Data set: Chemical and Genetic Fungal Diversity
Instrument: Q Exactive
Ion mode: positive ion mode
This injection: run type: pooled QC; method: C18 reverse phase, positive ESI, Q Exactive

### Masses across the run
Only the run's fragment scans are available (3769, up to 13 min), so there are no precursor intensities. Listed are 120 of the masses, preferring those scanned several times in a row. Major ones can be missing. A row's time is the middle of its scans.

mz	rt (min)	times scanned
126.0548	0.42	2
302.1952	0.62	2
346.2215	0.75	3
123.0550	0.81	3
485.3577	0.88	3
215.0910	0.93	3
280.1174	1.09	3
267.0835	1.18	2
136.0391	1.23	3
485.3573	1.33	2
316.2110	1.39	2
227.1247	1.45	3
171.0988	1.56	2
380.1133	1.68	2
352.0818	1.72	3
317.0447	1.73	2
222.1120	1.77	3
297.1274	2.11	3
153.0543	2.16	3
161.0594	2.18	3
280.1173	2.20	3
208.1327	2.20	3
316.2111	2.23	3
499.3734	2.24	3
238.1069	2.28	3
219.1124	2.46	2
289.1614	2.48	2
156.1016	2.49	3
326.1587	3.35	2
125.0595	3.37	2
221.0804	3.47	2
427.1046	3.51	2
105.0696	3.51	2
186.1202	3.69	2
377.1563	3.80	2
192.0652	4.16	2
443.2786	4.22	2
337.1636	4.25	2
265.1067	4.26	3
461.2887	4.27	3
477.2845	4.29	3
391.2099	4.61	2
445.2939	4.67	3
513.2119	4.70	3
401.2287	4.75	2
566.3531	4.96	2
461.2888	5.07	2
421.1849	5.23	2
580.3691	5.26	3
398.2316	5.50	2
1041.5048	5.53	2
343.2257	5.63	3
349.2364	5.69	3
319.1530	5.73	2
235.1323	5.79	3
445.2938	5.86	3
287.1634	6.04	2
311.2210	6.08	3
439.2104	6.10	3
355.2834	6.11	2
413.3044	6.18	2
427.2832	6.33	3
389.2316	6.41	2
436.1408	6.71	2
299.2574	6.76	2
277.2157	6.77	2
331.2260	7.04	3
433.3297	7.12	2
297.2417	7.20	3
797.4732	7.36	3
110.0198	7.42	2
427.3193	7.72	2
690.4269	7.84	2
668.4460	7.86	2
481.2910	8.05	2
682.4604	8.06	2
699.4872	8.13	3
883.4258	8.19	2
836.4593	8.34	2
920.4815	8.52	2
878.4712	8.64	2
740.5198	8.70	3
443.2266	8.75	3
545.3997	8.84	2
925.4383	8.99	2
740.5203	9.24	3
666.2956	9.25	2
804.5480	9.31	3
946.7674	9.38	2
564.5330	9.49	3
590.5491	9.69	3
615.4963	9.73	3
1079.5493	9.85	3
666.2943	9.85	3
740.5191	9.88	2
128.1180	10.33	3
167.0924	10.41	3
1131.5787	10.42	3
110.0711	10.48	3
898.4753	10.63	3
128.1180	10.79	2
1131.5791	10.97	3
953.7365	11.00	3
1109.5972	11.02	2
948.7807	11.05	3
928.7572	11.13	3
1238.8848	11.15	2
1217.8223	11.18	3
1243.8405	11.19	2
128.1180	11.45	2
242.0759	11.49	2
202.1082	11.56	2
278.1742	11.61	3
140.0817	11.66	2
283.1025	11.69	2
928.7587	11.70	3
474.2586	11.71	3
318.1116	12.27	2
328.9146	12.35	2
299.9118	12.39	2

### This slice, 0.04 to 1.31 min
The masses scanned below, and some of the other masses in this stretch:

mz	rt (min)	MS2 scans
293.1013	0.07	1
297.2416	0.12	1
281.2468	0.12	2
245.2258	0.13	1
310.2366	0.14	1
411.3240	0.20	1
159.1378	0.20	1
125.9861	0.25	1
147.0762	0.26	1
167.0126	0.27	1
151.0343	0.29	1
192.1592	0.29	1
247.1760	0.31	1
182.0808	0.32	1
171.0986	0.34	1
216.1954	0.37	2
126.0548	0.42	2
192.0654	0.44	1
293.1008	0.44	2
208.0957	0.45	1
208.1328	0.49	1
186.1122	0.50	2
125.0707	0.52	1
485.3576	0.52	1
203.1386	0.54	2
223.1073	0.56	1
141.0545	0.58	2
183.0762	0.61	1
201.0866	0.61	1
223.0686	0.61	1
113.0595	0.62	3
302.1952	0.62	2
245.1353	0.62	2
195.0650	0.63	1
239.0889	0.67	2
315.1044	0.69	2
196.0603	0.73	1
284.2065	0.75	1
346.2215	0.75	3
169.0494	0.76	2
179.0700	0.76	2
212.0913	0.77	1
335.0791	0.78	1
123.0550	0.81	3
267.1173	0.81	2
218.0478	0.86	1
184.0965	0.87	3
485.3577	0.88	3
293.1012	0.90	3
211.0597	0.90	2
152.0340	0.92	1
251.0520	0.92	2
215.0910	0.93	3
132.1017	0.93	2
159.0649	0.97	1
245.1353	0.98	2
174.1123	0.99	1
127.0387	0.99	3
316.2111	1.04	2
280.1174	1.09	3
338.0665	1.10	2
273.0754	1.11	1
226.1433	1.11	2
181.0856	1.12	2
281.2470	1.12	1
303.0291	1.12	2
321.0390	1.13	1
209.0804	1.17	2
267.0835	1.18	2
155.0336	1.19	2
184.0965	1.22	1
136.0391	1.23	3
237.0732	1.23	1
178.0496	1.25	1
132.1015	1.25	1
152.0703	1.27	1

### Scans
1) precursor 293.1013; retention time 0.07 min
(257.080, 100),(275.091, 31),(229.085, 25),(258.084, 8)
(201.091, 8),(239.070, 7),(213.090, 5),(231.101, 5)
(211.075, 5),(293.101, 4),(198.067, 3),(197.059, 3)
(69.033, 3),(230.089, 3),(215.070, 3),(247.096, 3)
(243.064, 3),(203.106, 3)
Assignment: Altenuene, C15H16O6, [M+H]+, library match (level 2). SMILES COc1cc(O)c2c(c1)C1=CC(O)C(O)CC1(C)OC2=O. Compound class: Benzopyrans.
Peak assignments:
m/z 69.033 C4H5O+
m/z 197.059 C13H9O2+
m/z 201.091 C13H13O2+ loss of C2H4O4
m/z 203.106 C13H15O2+ loss of C2H2O4
m/z 211.075 C14H11O2+
m/z 213.090 C14H13O2+ loss of CH4O4
m/z 215.070 C13H11O3+ loss of C2H6O3
m/z 229.085 C14H13O3+ loss of CH2O2 + H2O
m/z 231.101 C14H15O3+ loss of CH2O3
m/z 239.070 C15H11O3+ loss of 3 H2O
m/z 257.080 C15H13O4+ loss of 2 H2O
m/z 275.091 C15H15O5+ loss of H2O
m/z 293.101 precursor

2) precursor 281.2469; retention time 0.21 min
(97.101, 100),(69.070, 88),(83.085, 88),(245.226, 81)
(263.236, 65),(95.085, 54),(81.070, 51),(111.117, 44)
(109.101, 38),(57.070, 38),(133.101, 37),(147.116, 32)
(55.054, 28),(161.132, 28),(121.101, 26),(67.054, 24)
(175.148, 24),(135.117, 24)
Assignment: Ion formula C18H33O2+; adduct and structure open. (p = 1.00). Likely class: Fatty Acyls.
Peak assignments:
m/z 55.054 C4H7+
m/z 57.070 C4H9+
m/z 67.054 C5H7+
m/z 69.070 C5H9+
m/z 81.070 C6H9+
m/z 83.085 C6H11+
m/z 95.085 C7H11+
m/z 97.101 C7H13+
m/z 109.101 C8H13+
m/z 111.117 C8H15+
m/z 121.101 C9H13+
m/z 133.101 C10H13+
m/z 135.117 C10H15+
m/z 147.116 C11H15+
m/z 245.226 C18H29+ loss of 2 H2O
m/z 263.236 C18H31O+ loss of H2O

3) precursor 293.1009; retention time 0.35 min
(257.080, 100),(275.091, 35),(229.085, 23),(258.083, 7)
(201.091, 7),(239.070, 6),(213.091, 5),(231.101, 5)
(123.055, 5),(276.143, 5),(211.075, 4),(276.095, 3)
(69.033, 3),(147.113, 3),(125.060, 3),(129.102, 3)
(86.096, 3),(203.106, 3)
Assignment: Level 3: C15H16O6 | [M+H]+ | Altenuene or isomer | C12(C)CC(O)C(O)C=C1c1cc(OC)cc(O)c1C(=O)O2. Compound class: Organoheterocyclic compounds / Benzopyrans.
Peak assignments:
m/z 69.033 C4H5O+
m/z 201.091 C13H13O2+ loss of C2H4O4
m/z 203.106 C13H15O2+ loss of C2H2O4
m/z 211.075 C14H11O2+
m/z 213.091 C14H13O2+ loss of CH4O4
m/z 229.085 C14H13O3+ loss of CH2O2 + H2O
m/z 231.101 C14H15O3+ loss of CH2O3
m/z 239.070 C15H11O3+ loss of 3 H2O
m/z 257.080 C15H13O4+ loss of 2 H2O
m/z 275.091 C15H15O5+ loss of H2O

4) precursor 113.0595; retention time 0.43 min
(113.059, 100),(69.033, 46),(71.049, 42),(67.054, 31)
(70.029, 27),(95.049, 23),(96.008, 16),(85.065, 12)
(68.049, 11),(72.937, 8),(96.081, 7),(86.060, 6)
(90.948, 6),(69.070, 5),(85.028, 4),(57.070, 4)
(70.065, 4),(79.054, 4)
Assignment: Ion formula C6H9O2+; adduct and structure open. (p = 1.00).
Candidates for C6H10O3 [M+H-H2O]+, with the chance of each:
(Hydroxyethyl)methacrylate, C=C(C)C(=O)OCCO (0.14)
something else (0.86)
Peak assignments:
m/z 57.070 C4H9+ loss of C2O2
m/z 67.054 C5H7+ loss of CH2O2
m/z 69.033 C4H5O+ loss of C2H4O
m/z 69.070 C5H9+ loss of CO2
m/z 71.049 C4H7O+ loss of C2H2O
m/z 85.028 C4H5O2+ loss of C2H4
m/z 85.065 C5H9O+ loss of CO
m/z 95.049 C6H7O+ loss of H2O
m/z 113.059 precursor

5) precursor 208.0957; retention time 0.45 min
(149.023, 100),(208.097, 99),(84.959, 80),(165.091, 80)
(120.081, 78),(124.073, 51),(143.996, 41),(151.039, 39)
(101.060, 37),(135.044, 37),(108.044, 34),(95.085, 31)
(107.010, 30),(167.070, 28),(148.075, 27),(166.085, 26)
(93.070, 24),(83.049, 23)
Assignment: Ion formula C11H14NO3+; adduct and structure open. (p = 0.92).
Peak assignments:
m/z 83.049 C5H7O+
m/z 93.070 C7H9+
m/z 95.085 C7H11+
m/z 101.060 C5H9O2+
m/z 108.044 C6H6NO+
m/z 120.081 C8H10N+ loss of C3H4O3
m/z 135.044 C8H7O2+ loss of C3H7NO
m/z 148.075 C9H10NO+ loss of C2H4O2
m/z 149.023 C8H5O3+ loss of C3H9N
m/z 151.039 C8H7O3+ loss of C3H7N
m/z 165.091 C10H13O2+ loss of HNCO
m/z 166.085 C9H12NO2+ loss of C2H2O
m/z 167.070 C9H11O3+ loss of C2H3N
m/z 208.097 precursor

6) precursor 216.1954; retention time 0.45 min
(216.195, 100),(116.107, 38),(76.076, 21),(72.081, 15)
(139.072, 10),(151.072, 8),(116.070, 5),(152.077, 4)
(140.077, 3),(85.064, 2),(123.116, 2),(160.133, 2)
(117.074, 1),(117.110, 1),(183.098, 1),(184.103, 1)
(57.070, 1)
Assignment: Ion C12H26NO2+, likely [M+H]+ of C12H25NO2; structure open. (p = 0.93).
Peak assignments:
m/z 72.081 C4H10N+
m/z 76.076 C3H10NO+
m/z 85.064 C5H9O+
m/z 116.070 C5H10NO2+
m/z 116.107 C6H14NO+
m/z 123.116 C9H15+
m/z 216.195 precursor

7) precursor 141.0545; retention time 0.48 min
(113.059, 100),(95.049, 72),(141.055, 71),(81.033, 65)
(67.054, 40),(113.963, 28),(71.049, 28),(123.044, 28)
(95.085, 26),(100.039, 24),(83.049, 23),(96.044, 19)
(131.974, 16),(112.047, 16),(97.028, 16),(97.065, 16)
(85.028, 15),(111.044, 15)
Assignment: Ion formula C7H9O3+; adduct and structure open. (p = 0.99).
Peak assignments:
m/z 67.054 C5H7+ loss of C2H2O3
m/z 71.049 C4H7O+ loss of C3H2O2
m/z 81.033 C5H5O+ loss of C2H4O2
m/z 83.049 C5H7O+ loss of C2H2O2
m/z 85.028 C4H5O2+ loss of C3H4O
m/z 95.049 C6H7O+ loss of CH2O2
m/z 97.028 C5H5O2+ loss of C2H4O
m/z 97.065 C6H9O+ loss of CO2
m/z 111.044 C6H7O2+ loss of CH2O
m/z 113.059 C6H9O2+ loss of CO
m/z 123.044 C7H7O2+ loss of H2O
m/z 141.055 precursor

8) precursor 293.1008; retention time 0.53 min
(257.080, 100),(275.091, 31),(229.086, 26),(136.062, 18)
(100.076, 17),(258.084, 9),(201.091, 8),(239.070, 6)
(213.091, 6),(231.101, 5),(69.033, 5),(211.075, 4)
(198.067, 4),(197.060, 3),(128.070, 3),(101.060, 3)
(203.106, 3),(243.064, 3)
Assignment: [M+H]+ of C15H16O6: Altenuene, COc1cc(O)c2c(c1)C1=CC(O)C(O)CC1(C)OC2=O. (p = 0.91).
Candidates for C15H16O6 [M+H]+, with the chance of each:
Altenuene, COc1cc(O)c2c(c1)C1=CC(O)C(O)CC1(C)OC2=O (0.91)
something else (0.09)
Peak assignments:
m/z 69.033 C4H5O+
m/z 201.091 C13H13O2+ loss of C2H4O4
m/z 211.075 C14H11O2+
m/z 213.091 C14H13O2+ loss of CH4O4
m/z 229.086 C14H13O3+ loss of CH2O2 + H2O
m/z 231.101 C14H15O3+ loss of CH2O3
m/z 239.070 C15H11O3+ loss of 3 H2O
m/z 257.080 C15H13O4+ loss of 2 H2O
m/z 275.091 C15H15O5+ loss of H2O

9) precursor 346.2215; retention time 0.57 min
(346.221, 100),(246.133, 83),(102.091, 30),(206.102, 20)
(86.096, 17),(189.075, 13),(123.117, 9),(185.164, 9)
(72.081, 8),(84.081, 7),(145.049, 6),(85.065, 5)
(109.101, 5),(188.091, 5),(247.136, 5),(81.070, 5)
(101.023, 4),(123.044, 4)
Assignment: Ion C17H32NO6+, likely [M+H]+ of C17H31NO6; structure open. (p = 0.96).
Candidates for C17H31NO6 [M+H]+, with the chance of each:
CC1(C)CC(O)CC(C)(C)N1CCOC(=O)CCC(=O)OCCO (in silico) (0.16)
COC(=O)CC(OCCN1C(C)(C)CC(O)CC1(C)C)C(=O)OC (0.03)
something else (0.81)
Peak assignments:
m/z 72.081 C4H10N+
m/z 81.070 C6H9+
m/z 84.081 C5H10N+
m/z 85.065 C5H9O+
m/z 86.096 C5H12N+
m/z 101.023 C4H5O3+
m/z 102.091 C5H12NO+
m/z 109.101 C8H13+
m/z 123.044 C7H7O2+
m/z 123.117 C9H15+
m/z 145.049 C6H9O4+
m/z 188.091 C8H14NO4+
m/z 189.075 C8H13O5+
m/z 206.102 C8H16NO5+
m/z 246.133 C11H20NO5+
m/z 346.221 precursor

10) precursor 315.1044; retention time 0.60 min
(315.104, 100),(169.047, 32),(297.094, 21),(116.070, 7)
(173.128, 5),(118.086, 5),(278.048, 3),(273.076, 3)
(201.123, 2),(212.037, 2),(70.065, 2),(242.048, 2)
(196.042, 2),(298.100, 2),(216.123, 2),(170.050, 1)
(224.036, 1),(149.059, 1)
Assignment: Losses from the precursor: H2O to 297.094, C6H10O4 to 169.047. Small ions: 118.086 C5H12NO2+, 116.070 C5H10NO2+, 70.065 C4H8N+.

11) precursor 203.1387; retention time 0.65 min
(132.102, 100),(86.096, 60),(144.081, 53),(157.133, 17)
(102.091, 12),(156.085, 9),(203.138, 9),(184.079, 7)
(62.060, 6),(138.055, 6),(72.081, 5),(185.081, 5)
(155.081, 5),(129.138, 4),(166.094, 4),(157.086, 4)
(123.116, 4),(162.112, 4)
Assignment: Ion C9H19N2O3+, likely [M+H]+ of C9H18N2O3; structure open. (p = 0.93). Likely class: Carboxylic acids and derivatives.
Candidates for C9H18N2O3 [M+H]+, with the chance of each:
Ala-Leu, CC(C)CC(NC(=O)C(C)N)C(=O)O (0.35)
Ala-Ile, CCC(C)C(NC(=O)C(C)N)C(=O)O (0.25)
something else (0.40)
Peak assignments:
m/z 62.060 C2H8NO+
m/z 72.081 C4H10N+
m/z 86.096 C5H12N+
m/z 102.091 C5H12NO+
m/z 129.138 C7H17N2+ loss of C2H2O3
m/z 132.102 C6H14NO2+ loss of C3H5NO
m/z 155.081 C7H11N2O2+
m/z 157.133 C8H17N2O+ loss of CH2O2
m/z 162.112 C7H16NO3+ loss of C2H3N
m/z 203.138 precursor

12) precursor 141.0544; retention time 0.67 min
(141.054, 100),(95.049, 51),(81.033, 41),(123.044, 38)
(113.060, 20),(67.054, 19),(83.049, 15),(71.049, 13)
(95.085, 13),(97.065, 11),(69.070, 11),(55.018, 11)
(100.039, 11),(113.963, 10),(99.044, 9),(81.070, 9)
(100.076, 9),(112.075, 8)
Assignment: Level 4: C7H9O3+.
Peak assignments:
m/z 55.018 C3H3O+ loss of C4H6O2
m/z 67.054 C5H7+ loss of C2H2O3
m/z 69.070 C5H9+ loss of C2O3
m/z 71.049 C4H7O+ loss of C3H2O2
m/z 81.033 C5H5O+ loss of C2H4O2
m/z 83.049 C5H7O+ loss of C2H2O2
m/z 95.049 C6H7O+ loss of CH2O2
m/z 97.065 C6H9O+ loss of CO2
m/z 99.044 C5H7O2+ loss of C2H2O
m/z 113.060 C6H9O2+ loss of CO
m/z 123.044 C7H7O2+ loss of H2O
m/z 141.054 precursor

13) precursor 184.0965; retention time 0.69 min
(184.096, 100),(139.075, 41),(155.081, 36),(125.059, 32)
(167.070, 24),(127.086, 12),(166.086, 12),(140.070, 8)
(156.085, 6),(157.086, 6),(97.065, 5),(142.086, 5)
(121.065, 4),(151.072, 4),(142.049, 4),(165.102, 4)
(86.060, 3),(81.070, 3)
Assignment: Ion formula C9H14NO3+; adduct and structure open. (p = 0.99).
Peak assignments:
m/z 81.070 C6H9+
m/z 86.060 C4H8NO+ loss of C5H6O2
m/z 97.065 C6H9O+ loss of C3H5NO2
m/z 121.065 C8H9O+ loss of CH5NO2
m/z 125.059 C7H9O2+ loss of C2H5NO
m/z 139.075 C8H11O2+ loss of CH3NO
m/z 140.070 C7H10NO2+ loss of C2H4O
m/z 142.049 C6H8NO3+ loss of C3H6
m/z 142.086 C7H12NO2+ loss of C2H2O
m/z 166.086 C9H12NO2+ loss of H2O
m/z 167.070 C9H11O3+ loss of NH3
m/z 184.096 precursor

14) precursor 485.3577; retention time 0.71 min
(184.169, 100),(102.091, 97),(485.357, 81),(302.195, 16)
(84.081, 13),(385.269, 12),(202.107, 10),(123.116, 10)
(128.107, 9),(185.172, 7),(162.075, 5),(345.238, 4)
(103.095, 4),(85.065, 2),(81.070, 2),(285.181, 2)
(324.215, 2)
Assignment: Ion C26H49N2O6+, likely [M+H]+ of C26H48N2O6; structure open. (p = 0.98). Likely class: Piperidines.
Candidates for C26H48N2O6 [M+H]+, with the chance of each:
CC1(C)CC(OC(=O)CCC(=O)OC2CC(C)(C)N(CCO)C(C)(C)C2)CC(C)(C)N1CCO (0.49)
CCON1C(C)(C)CC(OC(=O)CCC(=O)OC2CC(C)(C)N(OCC)C(C)(C)C2)CC1(C)C (0.05)
something else (0.46)
Peak assignments:
m/z 84.081 C5H10N+
m/z 102.091 C5H12NO+
m/z 123.116 C9H15+
m/z 128.107 C7H14NO+
m/z 162.075 C6H12NO4+
m/z 184.169 C11H22NO+
m/z 202.107 C9H16NO4+
m/z 302.195 C15H28NO5+
m/z 385.269 C20H37N2O5+
m/z 485.357 precursor

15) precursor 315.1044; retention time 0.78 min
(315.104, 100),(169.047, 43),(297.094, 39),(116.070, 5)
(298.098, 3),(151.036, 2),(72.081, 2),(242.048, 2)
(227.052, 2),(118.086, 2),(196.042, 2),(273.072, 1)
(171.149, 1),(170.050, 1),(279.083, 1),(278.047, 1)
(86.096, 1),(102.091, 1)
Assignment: Ion formula C12H20NaO8+; adduct and structure open. (p = 0.96).
Peak assignments:
m/z 151.036 C6H8NaO3+
m/z 169.047 C6H10NaO4+
m/z 297.094 C12H18NaO7+ loss of H2O
m/z 315.104 precursor

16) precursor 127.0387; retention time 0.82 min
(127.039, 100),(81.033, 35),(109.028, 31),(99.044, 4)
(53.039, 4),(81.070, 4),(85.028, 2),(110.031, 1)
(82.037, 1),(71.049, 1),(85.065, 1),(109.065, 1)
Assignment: Ion formula C6H7O3+; adduct and structure open. (p = 1.00).
Peak assignments:
m/z 53.039 C4H5+ loss of C2H2O3
m/z 81.033 C5H5O+ loss of CH2O2
m/z 85.028 C4H5O2+ loss of C2H2O
m/z 99.044 C5H7O2+ loss of CO
m/z 109.028 C6H5O2+ loss of H2O
m/z 127.039 precursor

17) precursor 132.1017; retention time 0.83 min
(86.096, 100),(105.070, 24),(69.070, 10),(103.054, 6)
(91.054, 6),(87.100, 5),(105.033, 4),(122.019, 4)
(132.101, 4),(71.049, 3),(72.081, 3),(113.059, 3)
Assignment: Ion C6H14NO2+, likely [M+H]+ of C6H13NO2; structure open. (p = 0.99). Likely class: Carboxylic acids and derivatives.
Candidates for C6H13NO2 [M+H]+, with the chance of each:
Leucine, CC(C)CC(N)C(=O)O (0.15)
Isoleucine, CCC(C)C(N)C(=O)O (0.04)
Norleucine, CCCCC(N)C(=O)O (0.04)
something else (0.77)
Peak assignments:
m/z 69.070 C5H9+ loss of CH5NO2
m/z 86.096 C5H12N+ loss of CH2O2
m/z 132.101 precursor

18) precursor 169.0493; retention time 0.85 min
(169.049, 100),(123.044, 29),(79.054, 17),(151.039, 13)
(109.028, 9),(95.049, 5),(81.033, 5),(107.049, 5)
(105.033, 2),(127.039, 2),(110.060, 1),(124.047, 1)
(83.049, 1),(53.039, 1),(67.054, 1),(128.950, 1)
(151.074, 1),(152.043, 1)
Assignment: Ion formula C8H9O4+; adduct and structure open. (p = 1.00).
Peak assignments:
m/z 79.054 C6H7+ loss of C2H2O4
m/z 81.033 C5H5O+ loss of C3H4O3
m/z 95.049 C6H7O+ loss of C2H2O3
m/z 105.033 C7H5O+ loss of CH2O2 + H2O
m/z 107.049 C7H7O+ loss of CH2O3
m/z 109.028 C6H5O2+ loss of C2H4O2
m/z 123.044 C7H7O2+ loss of CH2O2
m/z 127.039 C6H7O3+ loss of C2H2O
m/z 151.039 C8H7O3+ loss of H2O
m/z 169.049 precursor

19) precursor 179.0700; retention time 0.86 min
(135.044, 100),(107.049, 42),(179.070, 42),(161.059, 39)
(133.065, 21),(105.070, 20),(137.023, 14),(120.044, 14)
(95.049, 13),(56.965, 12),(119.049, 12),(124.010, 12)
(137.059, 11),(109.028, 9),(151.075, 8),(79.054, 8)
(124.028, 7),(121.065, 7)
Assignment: Ion formula C10H11O3+; adduct and structure open. (p = 1.00).
Peak assignments:
m/z 79.054 C6H7+
m/z 95.049 C6H7O+ loss of C4H4O2
m/z 105.070 C8H9+ loss of C2H2O3
m/z 107.049 C7H7O+ loss of C3H4O2
m/z 109.028 C6H5O2+ loss of C4H6O
m/z 119.049 C8H7O+ loss of C2H4O2
m/z 121.065 C8H9O+ loss of C2H2O2
m/z 133.065 C9H9O+ loss of CH2O2
m/z 135.044 C8H7O2+ loss of C2H4O
m/z 137.023 C7H5O3+ loss of C3H6
m/z 137.059 C8H9O2+ loss of C2H2O
m/z 151.075 C9H11O2+ loss of CO
m/z 161.059 C10H9O2+ loss of H2O
m/z 179.070 precursor

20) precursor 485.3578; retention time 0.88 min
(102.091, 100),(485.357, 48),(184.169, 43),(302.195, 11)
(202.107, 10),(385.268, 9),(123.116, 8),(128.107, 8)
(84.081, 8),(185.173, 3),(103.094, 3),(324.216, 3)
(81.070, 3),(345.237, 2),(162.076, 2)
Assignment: Ion C26H49N2O6+, likely [M+H]+ of C26H48N2O6; structure open. (p = 0.98). Likely class: Piperidines.
Candidates for C26H48N2O6 [M+H]+, with the chance of each:
CC1(C)CC(OC(=O)CCC(=O)OC2CC(C)(C)N(CCO)C(C)(C)C2)CC(C)(C)N1CCO (0.49)
CCON1C(C)(C)CC(OC(=O)CCC(=O)OC2CC(C)(C)N(OCC)C(C)(C)C2)CC1(C)C (0.05)
something else (0.46)
Peak assignments:
m/z 84.081 C5H10N+
m/z 102.091 C5H12NO+
m/z 123.116 C9H15+
m/z 128.107 C7H14NO+
m/z 184.169 C11H22NO+
m/z 202.107 C9H16NO4+
m/z 302.195 C15H28NO5+
m/z 385.268 C20H37N2O5+
m/z 485.357 precursor

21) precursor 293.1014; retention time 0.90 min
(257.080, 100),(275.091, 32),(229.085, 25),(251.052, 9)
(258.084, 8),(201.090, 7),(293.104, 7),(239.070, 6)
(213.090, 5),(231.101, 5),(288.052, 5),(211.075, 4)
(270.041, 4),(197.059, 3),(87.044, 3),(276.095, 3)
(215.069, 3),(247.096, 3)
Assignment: Level 3: C15H16O6 | [M+H]+ | Altenuene or isomer | COc1cc(O)c2c(c1)C1=CC(O)C(O)CC1(C)OC2=O. (Organoheterocyclic compounds / Benzopyrans).
Peak assignments:
m/z 197.059 C13H9O2+
m/z 201.090 C13H13O2+ loss of C2H4O4
m/z 211.075 C14H11O2+
m/z 213.090 C14H13O2+ loss of CH4O4
m/z 215.069 C13H11O3+ loss of C2H6O3
m/z 229.085 C14H13O3+ loss of CH2O2 + H2O
m/z 231.101 C14H15O3+ loss of CH2O3
m/z 239.070 C15H11O3+ loss of 3 H2O
m/z 257.080 C15H13O4+ loss of 2 H2O
m/z 275.091 C15H15O5+ loss of H2O
m/z 293.104 precursor

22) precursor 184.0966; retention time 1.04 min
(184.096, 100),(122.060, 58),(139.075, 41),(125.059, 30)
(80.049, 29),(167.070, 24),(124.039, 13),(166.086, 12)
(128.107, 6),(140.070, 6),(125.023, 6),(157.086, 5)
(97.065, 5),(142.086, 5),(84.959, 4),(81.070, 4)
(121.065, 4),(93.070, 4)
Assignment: Ion formula C9H14NO3+; adduct and structure open. (p = 0.99).
Peak assignments:
m/z 80.049 C5H6N+
m/z 81.070 C6H9+
m/z 93.070 C7H9+ loss of C2H5NO3
m/z 97.065 C6H9O+ loss of C3H5NO2
m/z 121.065 C8H9O+ loss of CH5NO2
m/z 122.060 C7H8NO+ loss of C2H6O2
m/z 124.039 C6H6NO2+ loss of C3H8O
m/z 125.023 C6H5O3+ loss of C3H9N
m/z 125.059 C7H9O2+ loss of C2H5NO
m/z 128.107 C7H14NO+ loss of C2O2
m/z 139.075 C8H11O2+ loss of CH3NO
m/z 140.070 C7H10NO2+ loss of C2H4O
m/z 142.086 C7H12NO2+ loss of C2H2O
m/z 157.086 C8H13O3+ loss of HCN
m/z 166.086 C9H12NO2+ loss of H2O
m/z 167.070 C9H11O3+ loss of NH3
m/z 184.096 precursor

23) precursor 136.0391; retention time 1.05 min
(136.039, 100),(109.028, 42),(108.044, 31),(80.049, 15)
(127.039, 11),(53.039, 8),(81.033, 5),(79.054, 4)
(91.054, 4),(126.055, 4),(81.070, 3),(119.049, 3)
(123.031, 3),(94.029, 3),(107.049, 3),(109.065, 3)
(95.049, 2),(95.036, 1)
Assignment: Ion formula C7H6NO2+; adduct and structure open. (p = 0.98).
Peak assignments:
m/z 53.039 C4H5+ loss of C3HNO2
m/z 80.049 C5H6N+ loss of C2O2
m/z 81.033 C5H5O+ loss of C2HNO
m/z 94.029 C5H4NO+ loss of C2H2O
m/z 108.044 C6H6NO+ loss of CO
m/z 109.028 C6H5O2+ loss of HCN
m/z 136.039 precursor

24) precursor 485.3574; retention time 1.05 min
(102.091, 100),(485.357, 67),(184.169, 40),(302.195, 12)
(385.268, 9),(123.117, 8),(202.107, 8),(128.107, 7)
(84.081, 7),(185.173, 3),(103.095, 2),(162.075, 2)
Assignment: Ion C26H49N2O6+, likely [M+H]+ of C26H48N2O6; structure open. (p = 0.98). Likely class: Piperidines.
Candidates for C26H48N2O6 [M+H]+, with the chance of each:
CC1(C)CC(OC(=O)CCC(=O)OC2CC(C)(C)N(CCO)C(C)(C)C2)CC(C)(C)N1CCO (0.49)
CCON1C(C)(C)CC(OC(=O)CCC(=O)OC2CC(C)(C)N(OCC)C(C)(C)C2)CC1(C)C (0.05)
something else (0.46)
Peak assignments:
m/z 84.081 C5H10N+
m/z 102.091 C5H12NO+
m/z 123.117 C9H15+
m/z 128.107 C7H14NO+
m/z 184.169 C11H22NO+
m/z 202.107 C9H16NO4+
m/z 302.195 C15H28NO5+
m/z 385.268 C20H37N2O5+
m/z 485.357 precursor

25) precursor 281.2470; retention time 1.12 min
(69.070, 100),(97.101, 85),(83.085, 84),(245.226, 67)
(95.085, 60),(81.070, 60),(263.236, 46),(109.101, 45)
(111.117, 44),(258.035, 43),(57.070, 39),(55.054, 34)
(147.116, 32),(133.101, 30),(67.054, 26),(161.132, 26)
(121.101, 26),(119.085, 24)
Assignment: Ion formula C18H33O2+; adduct and structure open. (p = 1.00). Likely class: Fatty Acyls.
Peak assignments:
m/z 55.054 C4H7+
m/z 57.070 C4H9+
m/z 67.054 C5H7+
m/z 69.070 C5H9+
m/z 81.070 C6H9+
m/z 83.085 C6H11+
m/z 95.085 C7H11+
m/z 97.101 C7H13+
m/z 109.101 C8H13+
m/z 111.117 C8H15+
m/z 119.085 C9H11+
m/z 121.101 C9H13+
m/z 133.101 C10H13+
m/z 147.116 C11H15+
m/z 245.226 C18H29+ loss of 2 H2O
m/z 263.236 C18H31O+ loss of H2O

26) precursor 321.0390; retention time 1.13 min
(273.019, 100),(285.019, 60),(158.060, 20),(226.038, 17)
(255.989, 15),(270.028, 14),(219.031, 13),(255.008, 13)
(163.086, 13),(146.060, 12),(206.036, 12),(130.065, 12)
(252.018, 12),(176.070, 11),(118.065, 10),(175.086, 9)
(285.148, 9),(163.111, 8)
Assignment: Tentatively NC(=O)c1ccc(C(O)C(CO)NC(=O)C(Cl)Cl)cc1 or a related isomer (C12H14Cl2N2O4, [M+H]+). (p = 0.51).
Candidates for C12H14Cl2N2O4 [M+H]+, with the chance of each:
NC(=O)c1ccc(C(O)C(CO)NC(=O)C(Cl)Cl)cc1 (0.36)
O=CNc1ccc(C(O)C(CO)NC(=O)C(Cl)Cl)cc1 (in silico) (0.03)
something else (0.61)
Peak assignments:
m/z 118.065 C8H8N+
m/z 130.065 C9H8N+
m/z 146.060 C9H8NO+
m/z 158.060 C10H8NO+
m/z 163.086 C9H11N2O+
m/z 163.111 C11H15O+
m/z 175.086 C10H11N2O+
m/z 176.070 C10H10NO2+
m/z 206.036 C11H9ClNO+
m/z 219.031 C11H8ClN2O+
m/z 226.038 C11H11ClO3+•
m/z 252.018 C9H12Cl2NO3+ loss of C3H3NO
m/z 255.008 C11H9Cl2N2O+
m/z 273.019 C11H11Cl2N2O2+ loss of CH4O2
m/z 285.019 C12H11Cl2N2O2+ loss of 2 H2O

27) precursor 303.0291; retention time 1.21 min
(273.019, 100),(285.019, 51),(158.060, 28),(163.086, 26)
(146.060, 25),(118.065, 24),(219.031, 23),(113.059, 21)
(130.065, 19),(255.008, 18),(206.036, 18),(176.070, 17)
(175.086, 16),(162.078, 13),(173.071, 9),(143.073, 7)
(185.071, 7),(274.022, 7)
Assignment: Appears at about the same time as scan 26, and together they fit one molecule, C12H14Cl2N2O4, as [M+H]+ there and [M+H-H2O]+ here. So this ion is probably C12H13Cl2N2O3+.
Peak assignments:
m/z 113.059 C6H9O2+
m/z 118.065 C8H8N+
m/z 130.065 C9H8N+
m/z 146.060 C9H8NO+
m/z 158.060 C10H8NO+
m/z 162.078 C9H10N2O+•
m/z 163.086 C9H11N2O+
m/z 173.071 C10H9N2O+
m/z 175.086 C10H11N2O+
m/z 176.070 C10H10NO2+
m/z 185.071 C11H9N2O+
m/z 206.036 C11H9ClNO+ loss of CH4ClNO2
m/z 219.031 C11H8ClN2O+
m/z 255.008 C11H9Cl2N2O+ loss of CH4O2
m/z 273.019 C11H11Cl2N2O2+ loss of CH2O
m/z 285.019 C12H11Cl2N2O2+ loss of H2O

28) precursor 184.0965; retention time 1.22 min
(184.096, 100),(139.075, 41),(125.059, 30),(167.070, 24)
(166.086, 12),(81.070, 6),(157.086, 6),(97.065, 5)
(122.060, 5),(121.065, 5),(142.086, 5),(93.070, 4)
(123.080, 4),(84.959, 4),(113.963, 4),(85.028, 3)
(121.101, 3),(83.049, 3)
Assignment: Ion C9H14NO3+, likely [M+H]+ of C9H13NO3; structure open. (p = 0.92).
Candidates for C9H13NO3 [M+H]+, with the chance of each:
3-Aipta, CC(=O)C1=C(O)C(C(C)C)NC1=O (0.10)
something else (0.90)
Peak assignments:
m/z 81.070 C6H9+
m/z 83.049 C5H7O+
m/z 85.028 C4H5O2+ loss of C5H9NO
m/z 93.070 C7H9+ loss of C2H5NO3
m/z 97.065 C6H9O+ loss of C3H5NO2
m/z 121.065 C8H9O+ loss of CH5NO2
m/z 122.060 C7H8NO+ loss of C2H6O2
m/z 123.080 C8H11O+ loss of CH3NO2
m/z 125.059 C7H9O2+ loss of C2H5NO
m/z 139.075 C8H11O2+ loss of CH3NO
m/z 142.086 C7H12NO2+ loss of C2H2O
m/z 157.086 C8H13O3+ loss of HCN
m/z 166.086 C9H12NO2+ loss of H2O
m/z 167.070 C9H11O3+ loss of NH3
m/z 184.096 precursor

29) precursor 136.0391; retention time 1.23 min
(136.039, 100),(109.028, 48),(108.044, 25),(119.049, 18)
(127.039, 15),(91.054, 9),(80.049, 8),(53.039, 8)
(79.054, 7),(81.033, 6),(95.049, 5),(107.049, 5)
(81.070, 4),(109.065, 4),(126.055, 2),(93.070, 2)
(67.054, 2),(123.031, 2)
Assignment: Ion formula C7H6NO2+; adduct and structure open. (p = 0.98).
Peak assignments:
m/z 53.039 C4H5+ loss of C3HNO2
m/z 80.049 C5H6N+ loss of C2O2
m/z 81.033 C5H5O+ loss of C2HNO
m/z 108.044 C6H6NO+ loss of CO
m/z 109.028 C6H5O2+ loss of HCN
m/z 136.039 precursor

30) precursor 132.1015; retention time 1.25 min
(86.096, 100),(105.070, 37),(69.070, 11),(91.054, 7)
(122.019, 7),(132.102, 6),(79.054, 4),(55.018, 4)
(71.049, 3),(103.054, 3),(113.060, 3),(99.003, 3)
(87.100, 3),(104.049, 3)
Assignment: Ion C6H14NO2+, likely [M+H]+ of C6H13NO2; structure open. (p = 0.99). Likely class: Carboxylic acids and derivatives.
Candidates for C6H13NO2 [M+H]+, with the chance of each:
Leucine, CC(C)CC(N)C(=O)O (0.15)
Isoleucine, CCC(C)C(N)C(=O)O (0.04)
Norleucine, CCCCC(N)C(=O)O (0.04)
something else (0.77)
Peak assignments:
m/z 69.070 C5H9+ loss of CH5NO2
m/z 86.096 C5H12N+ loss of CH2O2
m/z 132.102 precursor

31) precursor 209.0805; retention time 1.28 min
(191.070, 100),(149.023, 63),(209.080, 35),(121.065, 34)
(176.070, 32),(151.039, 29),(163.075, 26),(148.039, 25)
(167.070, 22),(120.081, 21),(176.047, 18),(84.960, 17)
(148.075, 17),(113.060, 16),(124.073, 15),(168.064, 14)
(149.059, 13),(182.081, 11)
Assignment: Level 4: C11H13O4+.
Peak assignments:
m/z 113.060 C6H9O2+ loss of C5H4O2
m/z 121.065 C8H9O+ loss of C3H4O3
m/z 149.023 C8H5O3+ loss of C3H8O
m/z 149.059 C9H9O2+ loss of C2H4O2
m/z 151.039 C8H7O3+ loss of C3H6O
m/z 163.075 C10H11O2+ loss of CH2O2
m/z 167.070 C9H11O3+ loss of C2H2O
m/z 176.047 C10H8O3+•
m/z 191.070 C11H11O3+ loss of H2O
m/z 209.080 precursor

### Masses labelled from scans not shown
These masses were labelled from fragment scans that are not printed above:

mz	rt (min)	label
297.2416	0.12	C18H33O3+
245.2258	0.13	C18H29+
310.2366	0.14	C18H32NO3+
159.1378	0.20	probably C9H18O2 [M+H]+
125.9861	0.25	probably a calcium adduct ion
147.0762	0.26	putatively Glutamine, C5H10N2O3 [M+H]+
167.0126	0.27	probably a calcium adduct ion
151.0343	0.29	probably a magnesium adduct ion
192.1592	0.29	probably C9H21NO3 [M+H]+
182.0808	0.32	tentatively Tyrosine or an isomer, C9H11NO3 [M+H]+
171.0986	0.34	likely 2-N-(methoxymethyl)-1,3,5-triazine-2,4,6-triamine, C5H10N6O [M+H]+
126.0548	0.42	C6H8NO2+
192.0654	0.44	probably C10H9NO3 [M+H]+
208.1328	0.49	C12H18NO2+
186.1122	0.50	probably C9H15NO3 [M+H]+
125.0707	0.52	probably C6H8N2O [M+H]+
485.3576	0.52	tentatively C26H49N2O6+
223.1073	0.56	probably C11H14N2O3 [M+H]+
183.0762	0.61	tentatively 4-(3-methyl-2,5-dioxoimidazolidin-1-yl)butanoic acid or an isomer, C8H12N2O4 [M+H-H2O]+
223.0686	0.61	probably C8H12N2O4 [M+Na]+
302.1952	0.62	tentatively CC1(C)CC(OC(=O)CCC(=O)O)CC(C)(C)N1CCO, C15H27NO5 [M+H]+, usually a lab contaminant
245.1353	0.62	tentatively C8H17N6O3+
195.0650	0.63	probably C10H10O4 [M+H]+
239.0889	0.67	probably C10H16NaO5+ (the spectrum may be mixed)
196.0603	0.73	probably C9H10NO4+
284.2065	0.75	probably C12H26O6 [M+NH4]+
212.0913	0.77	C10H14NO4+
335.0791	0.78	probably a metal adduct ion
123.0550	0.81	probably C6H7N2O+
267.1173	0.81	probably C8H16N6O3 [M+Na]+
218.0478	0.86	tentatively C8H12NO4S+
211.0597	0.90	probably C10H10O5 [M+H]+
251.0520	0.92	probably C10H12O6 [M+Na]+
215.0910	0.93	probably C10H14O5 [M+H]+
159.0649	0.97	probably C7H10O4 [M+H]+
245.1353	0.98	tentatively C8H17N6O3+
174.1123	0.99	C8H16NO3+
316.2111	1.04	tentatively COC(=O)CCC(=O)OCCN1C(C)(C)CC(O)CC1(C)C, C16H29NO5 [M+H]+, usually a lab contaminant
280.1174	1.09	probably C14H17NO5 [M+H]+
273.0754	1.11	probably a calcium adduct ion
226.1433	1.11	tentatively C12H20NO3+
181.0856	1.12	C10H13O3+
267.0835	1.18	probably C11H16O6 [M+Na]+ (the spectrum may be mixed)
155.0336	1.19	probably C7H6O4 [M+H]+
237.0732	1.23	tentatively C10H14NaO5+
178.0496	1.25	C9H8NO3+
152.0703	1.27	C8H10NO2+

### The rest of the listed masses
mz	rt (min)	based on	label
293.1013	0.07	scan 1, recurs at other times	putatively Altenuene, C15H16O6 [M+H]+ (perhaps background, or a peak's tail)
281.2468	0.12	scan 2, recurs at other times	C18H33O2+ (perhaps background, or a peak's tail)
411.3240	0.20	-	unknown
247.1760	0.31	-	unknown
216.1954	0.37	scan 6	probably C12H25NO2 [M+H]+
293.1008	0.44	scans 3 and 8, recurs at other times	Altenuene, C15H16O6 [M+H]+ (perhaps background, or a peak's tail)
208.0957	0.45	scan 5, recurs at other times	C11H14NO3+ (perhaps background, or a peak's tail)
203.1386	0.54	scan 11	probably C9H18N2O3 [M+H]+
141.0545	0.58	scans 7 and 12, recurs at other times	C7H9O3+ (perhaps background, or a peak's tail)
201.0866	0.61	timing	probably [M+H]+ of the molecule that gives 183.0762 (C8H12N2O4)
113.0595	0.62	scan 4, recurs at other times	C6H9O2+ (perhaps background, or a peak's tail)
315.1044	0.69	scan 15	C12H20NaO8+
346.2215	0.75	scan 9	probably C17H31NO6 [M+H]+
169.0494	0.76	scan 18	C8H9O4+
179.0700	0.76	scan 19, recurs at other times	C10H11O3+ (perhaps background, or a peak's tail)
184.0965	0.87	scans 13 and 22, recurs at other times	C9H14NO3+ (perhaps background, or a peak's tail)
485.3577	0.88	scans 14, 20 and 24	probably C26H48N2O6 [M+H]+
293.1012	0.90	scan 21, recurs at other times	tentatively Altenuene or an isomer, C15H16O6 [M+H]+ (perhaps background, or a peak's tail)
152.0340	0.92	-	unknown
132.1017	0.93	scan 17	probably C6H13NO2 [M+H]+
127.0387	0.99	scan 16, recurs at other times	C6H7O3+ (perhaps background, or a peak's tail)
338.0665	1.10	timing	probably [M+NH4]+ of the molecule that gives 321.0390 (tentatively NC(=O)c1ccc(C(O)C(CO)NC(=O)C(Cl)Cl)cc1 or an isomer)
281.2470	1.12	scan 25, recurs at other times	C18H33O2+ (perhaps background, or a peak's tail)
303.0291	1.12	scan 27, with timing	probably [M+H-H2O]+ of the molecule that gives 321.0390 (tentatively NC(=O)c1ccc(C(O)C(CO)NC(=O)C(Cl)Cl)cc1 or an isomer)
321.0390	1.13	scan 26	tentatively NC(=O)c1ccc(C(O)C(CO)NC(=O)C(Cl)Cl)cc1 or an isomer, C12H14Cl2N2O4 [M+H]+
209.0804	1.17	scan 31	C11H13O4+
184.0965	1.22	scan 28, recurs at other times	probably C9H13NO3 [M+H]+ (perhaps background, or a peak's tail)
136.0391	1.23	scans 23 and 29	C7H6NO2+
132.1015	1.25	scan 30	probably C6H13NO2 [M+H]+

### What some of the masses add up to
- At 0.61 min, 2 masses probably come from one molecule, tentatively 4-(3-methyl-2,5-dioxoimidazolidin-1-yl)butanoic acid or an isomer (C8H12N2O4): 183.0762 [M+H-H2O]+ and 201.0866 [M+H]+.
- At 1.13 min, 3 masses probably come from one molecule, tentatively NC(=O)c1ccc(C(O)C(CO)NC(=O)C(Cl)Cl)cc1 or an isomer (C12H14Cl2N2O4): 321.0390 [M+H]+, 338.0665 [M+NH4]+ and 303.0291 [M+H-H2O]+.